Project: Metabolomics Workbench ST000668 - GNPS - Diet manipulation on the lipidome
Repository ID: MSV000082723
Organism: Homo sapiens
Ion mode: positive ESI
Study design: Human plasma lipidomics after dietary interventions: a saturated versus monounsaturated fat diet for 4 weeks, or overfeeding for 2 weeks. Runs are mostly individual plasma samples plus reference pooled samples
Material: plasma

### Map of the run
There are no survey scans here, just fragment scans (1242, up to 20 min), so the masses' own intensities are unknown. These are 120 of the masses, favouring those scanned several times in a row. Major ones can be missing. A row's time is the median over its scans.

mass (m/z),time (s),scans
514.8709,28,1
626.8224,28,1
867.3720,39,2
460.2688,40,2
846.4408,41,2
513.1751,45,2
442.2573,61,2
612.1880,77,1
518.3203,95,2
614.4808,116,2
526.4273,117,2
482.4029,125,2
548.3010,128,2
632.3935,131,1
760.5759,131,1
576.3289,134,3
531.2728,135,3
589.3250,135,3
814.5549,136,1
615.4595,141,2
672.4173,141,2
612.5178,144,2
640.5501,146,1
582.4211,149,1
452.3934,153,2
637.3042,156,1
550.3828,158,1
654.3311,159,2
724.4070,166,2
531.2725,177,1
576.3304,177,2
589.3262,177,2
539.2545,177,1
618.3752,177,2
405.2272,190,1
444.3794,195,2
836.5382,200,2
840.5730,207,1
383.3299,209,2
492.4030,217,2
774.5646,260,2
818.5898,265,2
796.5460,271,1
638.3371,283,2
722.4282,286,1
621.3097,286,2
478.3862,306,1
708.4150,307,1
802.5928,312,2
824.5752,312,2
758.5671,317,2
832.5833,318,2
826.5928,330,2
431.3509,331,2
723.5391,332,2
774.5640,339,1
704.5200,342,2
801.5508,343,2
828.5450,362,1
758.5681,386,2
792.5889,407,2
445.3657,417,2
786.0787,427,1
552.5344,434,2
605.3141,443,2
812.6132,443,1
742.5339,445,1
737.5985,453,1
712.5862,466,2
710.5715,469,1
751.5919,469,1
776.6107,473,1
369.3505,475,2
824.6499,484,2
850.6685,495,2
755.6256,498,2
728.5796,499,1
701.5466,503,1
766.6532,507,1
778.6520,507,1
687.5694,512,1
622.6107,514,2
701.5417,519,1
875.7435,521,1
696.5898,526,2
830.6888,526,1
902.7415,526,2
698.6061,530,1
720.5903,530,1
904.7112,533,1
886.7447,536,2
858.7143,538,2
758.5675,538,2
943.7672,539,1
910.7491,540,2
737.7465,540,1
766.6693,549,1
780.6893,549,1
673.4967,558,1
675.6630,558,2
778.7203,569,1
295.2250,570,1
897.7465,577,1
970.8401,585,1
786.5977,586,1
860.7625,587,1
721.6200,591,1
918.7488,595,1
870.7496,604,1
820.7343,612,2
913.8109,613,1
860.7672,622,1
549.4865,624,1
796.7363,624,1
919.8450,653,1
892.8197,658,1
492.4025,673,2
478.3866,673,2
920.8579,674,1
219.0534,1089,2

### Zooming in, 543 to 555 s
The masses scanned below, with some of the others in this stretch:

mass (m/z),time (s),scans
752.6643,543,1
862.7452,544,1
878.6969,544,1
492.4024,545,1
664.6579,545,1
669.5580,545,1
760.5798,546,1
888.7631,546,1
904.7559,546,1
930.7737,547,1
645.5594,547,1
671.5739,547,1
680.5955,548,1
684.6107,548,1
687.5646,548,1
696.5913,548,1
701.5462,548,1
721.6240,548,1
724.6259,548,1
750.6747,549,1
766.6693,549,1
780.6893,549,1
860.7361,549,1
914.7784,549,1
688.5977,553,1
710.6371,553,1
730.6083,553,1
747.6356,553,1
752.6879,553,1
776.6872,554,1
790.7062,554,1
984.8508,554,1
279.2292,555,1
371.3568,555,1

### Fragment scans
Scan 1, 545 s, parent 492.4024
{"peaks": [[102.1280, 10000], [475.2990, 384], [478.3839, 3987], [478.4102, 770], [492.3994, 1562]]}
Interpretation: Best ion formula, uncertain: C30H54NO4+. (p = 0.50).
Peak formulas, by exact mass: 492.3994 = C30H54NO4+ (precursor); 102.1280 = C6H16N+

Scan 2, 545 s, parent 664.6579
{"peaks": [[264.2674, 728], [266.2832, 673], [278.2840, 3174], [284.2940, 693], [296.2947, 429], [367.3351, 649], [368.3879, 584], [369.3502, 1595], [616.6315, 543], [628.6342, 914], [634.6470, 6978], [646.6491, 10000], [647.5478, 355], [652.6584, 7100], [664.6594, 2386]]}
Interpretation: Ion C43H86NO3+, likely [M+H]+ of C43H85NO3; structure open. (p = 0.99). Likely class: Sphingolipids.
Peak formulas, by exact mass: 664.6594 = C43H86NO3+ (precursor); 646.6491 = C43H84NO2+ (H2O lost); 634.6470 = C42H84NO2+ (CH2O lost); 628.6342 = C43H82NO+ (2 H2O lost); 368.3879 = C24H50NO+; 296.2947 = C19H38NO+; 284.2940 = C18H38NO+; 278.2840 = C19H36N+; 266.2832 = C18H36N+; 264.2674 = C18H34N+

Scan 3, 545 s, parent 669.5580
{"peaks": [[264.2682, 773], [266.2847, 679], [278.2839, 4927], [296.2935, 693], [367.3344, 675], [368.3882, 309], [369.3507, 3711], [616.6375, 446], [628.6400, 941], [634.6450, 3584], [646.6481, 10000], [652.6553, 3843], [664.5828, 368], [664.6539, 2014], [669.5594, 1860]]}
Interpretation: Best ion formula, uncertain: C47H73O2+. This scan alone may not settle the call. Some main peaks are unassigned, so the spectrum may be mixed.

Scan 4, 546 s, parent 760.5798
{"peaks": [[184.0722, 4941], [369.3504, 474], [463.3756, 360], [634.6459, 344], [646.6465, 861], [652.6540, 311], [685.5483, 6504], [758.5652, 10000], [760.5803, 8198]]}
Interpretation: Best ion formula, uncertain: C42H83NO8P+. (p = 0.76).
Peak formulas, by exact mass: 760.5803 = C42H83NO8P+ (precursor); 685.5483 = C40H78O6P+ (C2H5NO2 lost); 369.3504 = C27H45+; 184.0722 = C5H15NO4P+

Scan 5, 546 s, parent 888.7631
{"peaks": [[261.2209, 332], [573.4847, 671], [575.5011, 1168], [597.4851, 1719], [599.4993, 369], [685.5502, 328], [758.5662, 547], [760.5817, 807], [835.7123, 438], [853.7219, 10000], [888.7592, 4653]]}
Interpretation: Ion C55H102NO7+, likely [M+NH4]+ of C55H98O7; structure open. (p = 0.98). Likely class: Glycerolipids.
Peak formulas, by exact mass: 888.7592 = C55H102NO7+ (precursor); 853.7219 = C55H97O6+ (H2O + NH3 lost); 835.7123 = C55H95O5+ (2 H2O + NH3 lost); 575.5011 = C37H67O4+; 573.4847 = C37H65O4+

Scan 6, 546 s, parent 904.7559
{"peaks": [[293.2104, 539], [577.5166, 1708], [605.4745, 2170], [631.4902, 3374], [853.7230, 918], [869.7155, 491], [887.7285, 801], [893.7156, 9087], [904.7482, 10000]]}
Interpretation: No confident formula. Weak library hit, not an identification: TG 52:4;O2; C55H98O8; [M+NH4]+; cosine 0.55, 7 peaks.

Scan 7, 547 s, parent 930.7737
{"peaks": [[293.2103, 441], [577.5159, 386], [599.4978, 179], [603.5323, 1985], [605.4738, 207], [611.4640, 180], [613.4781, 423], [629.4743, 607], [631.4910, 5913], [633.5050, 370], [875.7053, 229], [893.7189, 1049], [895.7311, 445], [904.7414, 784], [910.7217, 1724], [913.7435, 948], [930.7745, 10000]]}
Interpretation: Best ion formula, uncertain: C57H104NO8+.
Peak formulas, by exact mass: 930.7745 = C57H104NO8+ (precursor); 913.7435 = C57H101O8+ (NH3 lost); 895.7311 = C57H99O7+ (H2O + NH3 lost); 633.5050 = C39H69O6+; 631.4910 = C39H67O6+; 629.4743 = C39H65O6+; 613.4781 = C39H65O5+; 603.5323 = C39H71O4+; 577.5159 = C37H69O4+; 293.2103 = C18H29O3+

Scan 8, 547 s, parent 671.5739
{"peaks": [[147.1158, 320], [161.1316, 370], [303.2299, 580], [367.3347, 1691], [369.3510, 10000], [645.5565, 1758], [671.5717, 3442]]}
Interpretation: Probably CE 20:5, C47H74O2, as [M+H]+. (p = 0.74).
Peak formulas, by exact mass: 671.5717 = C47H75O2+ (precursor); 645.5565 = C45H73O2+ (C2H2 lost); 369.3510 = C27H45+; 367.3347 = C27H43+; 303.2299 = C20H31O2+

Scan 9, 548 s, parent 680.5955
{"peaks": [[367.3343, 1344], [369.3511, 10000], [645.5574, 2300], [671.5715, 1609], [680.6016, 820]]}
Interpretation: Ion C45H78NO3+, likely [M+NH4]+ of C45H74O3; structure open. (p = 0.97).
Peak formulas, by exact mass: 680.6016 = C45H78NO3+ (precursor); 645.5574 = C45H73O2+ (H2O + NH3 lost); 369.3511 = C27H45+; 367.3343 = C27H43+

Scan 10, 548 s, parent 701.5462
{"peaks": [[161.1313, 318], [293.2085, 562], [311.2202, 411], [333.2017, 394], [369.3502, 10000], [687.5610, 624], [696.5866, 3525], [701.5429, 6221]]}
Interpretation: Best ion formula, uncertain: C45H74NaO4+. Another ion of the same compound would help confirm this. (p = 0.53)

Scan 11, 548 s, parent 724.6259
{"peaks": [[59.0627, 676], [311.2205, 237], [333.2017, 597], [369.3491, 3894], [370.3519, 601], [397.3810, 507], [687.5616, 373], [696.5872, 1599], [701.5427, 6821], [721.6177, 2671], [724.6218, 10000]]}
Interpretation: Best ion formula, uncertain: C47H82NO4+.

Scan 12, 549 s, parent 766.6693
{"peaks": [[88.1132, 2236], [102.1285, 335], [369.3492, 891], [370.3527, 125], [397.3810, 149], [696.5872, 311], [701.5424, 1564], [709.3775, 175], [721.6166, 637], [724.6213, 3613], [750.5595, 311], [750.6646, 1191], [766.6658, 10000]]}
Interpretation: Losses from the precursor: C3H6 to 724.6213, C2H7N to 721.6166. Low-mass fragments fit 102.1285 C6H16N+. No confident formula. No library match.

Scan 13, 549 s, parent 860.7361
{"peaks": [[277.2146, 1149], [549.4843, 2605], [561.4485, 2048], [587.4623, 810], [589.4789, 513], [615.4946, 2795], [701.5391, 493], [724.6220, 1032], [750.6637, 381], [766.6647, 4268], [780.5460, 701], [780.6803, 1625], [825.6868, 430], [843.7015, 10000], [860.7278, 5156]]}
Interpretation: Composition C53H98NO7+; not identified further. (p = 0.99). Likely class: Glycerolipids.
Peak formulas, by exact mass: 860.7278 = C53H98NO7+ (precursor); 843.7015 = C53H95O7+ (NH3 lost); 780.6803 = C51H90NO4+; 766.6647 = C50H88NO4+; 615.4946 = C39H67O5+; 589.4789 = C37H65O5+; 587.4623 = C37H63O5+; 561.4485 = C35H61O5+; 549.4843 = C35H65O4+; 277.2146 = C18H29O2+

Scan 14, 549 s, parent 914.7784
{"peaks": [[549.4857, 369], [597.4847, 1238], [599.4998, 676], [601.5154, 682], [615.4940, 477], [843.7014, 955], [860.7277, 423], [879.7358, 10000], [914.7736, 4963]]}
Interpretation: Best ion formula, uncertain: C57H104NO7+.
Peak formulas, by exact mass: 914.7736 = C57H104NO7+ (precursor); 879.7358 = C57H99O6+ (H2O + NH3 lost); 860.7277 = C53H98NO7+ (C4H6 lost); 843.7014 = C53H95O7+ (C4H9N lost); 615.4940 = C39H67O5+; 601.5154 = C39H69O4+; 599.4998 = C39H67O4+; 597.4847 = C39H65O4+

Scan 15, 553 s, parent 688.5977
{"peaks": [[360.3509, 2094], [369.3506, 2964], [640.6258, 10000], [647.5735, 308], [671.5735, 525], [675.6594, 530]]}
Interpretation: Best ion formula, uncertain: C47H78NO2+.

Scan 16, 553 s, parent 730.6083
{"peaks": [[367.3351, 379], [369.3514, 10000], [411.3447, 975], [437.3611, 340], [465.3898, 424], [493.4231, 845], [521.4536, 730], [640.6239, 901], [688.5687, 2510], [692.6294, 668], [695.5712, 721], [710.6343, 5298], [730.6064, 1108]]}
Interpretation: Best ion formula, uncertain: C49H80NO3+. (p = 0.79).
Peak formulas, by exact mass: 730.6064 = C49H80NO3+ (precursor); 695.5712 = C49H75O2+ (H2O + NH3 lost); 688.5687 = C46H74NO3+ (C3H6 lost); 369.3514 = C27H45+

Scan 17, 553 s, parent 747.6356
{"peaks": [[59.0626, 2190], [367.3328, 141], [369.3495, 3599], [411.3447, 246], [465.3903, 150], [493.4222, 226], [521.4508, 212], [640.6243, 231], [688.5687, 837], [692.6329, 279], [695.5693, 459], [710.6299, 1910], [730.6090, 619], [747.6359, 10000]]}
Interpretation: Best ion formula, uncertain: C49H83N2O3+. Another ion of the same compound would help confirm this. (p = 0.52).
Peak formulas, by exact mass: 747.6359 = C49H83N2O3+ (precursor); 730.6090 = C49H80NO3+ (NH3 lost); 692.6329 = C47H82NO2+ (C2HNO lost); 688.5687 = C46H74NO3+ (C3H9N lost)

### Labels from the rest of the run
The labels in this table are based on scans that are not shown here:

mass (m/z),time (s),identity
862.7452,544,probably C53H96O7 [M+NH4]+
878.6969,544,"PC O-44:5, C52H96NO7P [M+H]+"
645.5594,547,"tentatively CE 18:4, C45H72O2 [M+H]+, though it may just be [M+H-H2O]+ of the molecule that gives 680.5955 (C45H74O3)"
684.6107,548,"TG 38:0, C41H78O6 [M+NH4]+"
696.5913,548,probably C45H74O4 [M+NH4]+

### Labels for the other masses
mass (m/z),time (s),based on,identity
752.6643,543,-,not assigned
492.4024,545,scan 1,tentatively C30H54NO4+
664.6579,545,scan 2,probably C43H85NO3 [M+H]+
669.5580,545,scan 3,tentatively C47H73O2+ (the spectrum may be mixed)
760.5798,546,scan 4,tentatively C42H83NO8P+
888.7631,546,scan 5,probably C55H98O7 [M+NH4]+
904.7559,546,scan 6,not assigned
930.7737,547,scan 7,tentatively C57H104NO8+
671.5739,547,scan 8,"likely CE 20:5, C47H74O2 [M+H]+"
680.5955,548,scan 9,probably C45H74O3 [M+NH4]+
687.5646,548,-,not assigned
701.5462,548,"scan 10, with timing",probably [M+Na]+ of the molecule that gives 696.5913 (C45H74O4)
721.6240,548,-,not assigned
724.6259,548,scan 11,tentatively C47H82NO4+
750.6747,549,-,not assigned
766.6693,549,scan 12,not assigned
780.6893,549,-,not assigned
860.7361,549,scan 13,C53H98NO7+
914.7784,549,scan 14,tentatively C57H104NO7+
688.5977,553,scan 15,tentatively C47H78NO2+
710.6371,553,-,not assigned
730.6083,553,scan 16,tentatively C49H80NO3+
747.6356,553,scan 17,tentatively C49H83N2O3+
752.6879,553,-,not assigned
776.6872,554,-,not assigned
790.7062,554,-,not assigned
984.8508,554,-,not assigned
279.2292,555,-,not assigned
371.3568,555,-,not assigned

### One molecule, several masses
- At 548 s, 2 masses probably come from one molecule, C45H74O4: 696.5913 [M+NH4]+ and 701.5462 [M+Na]+.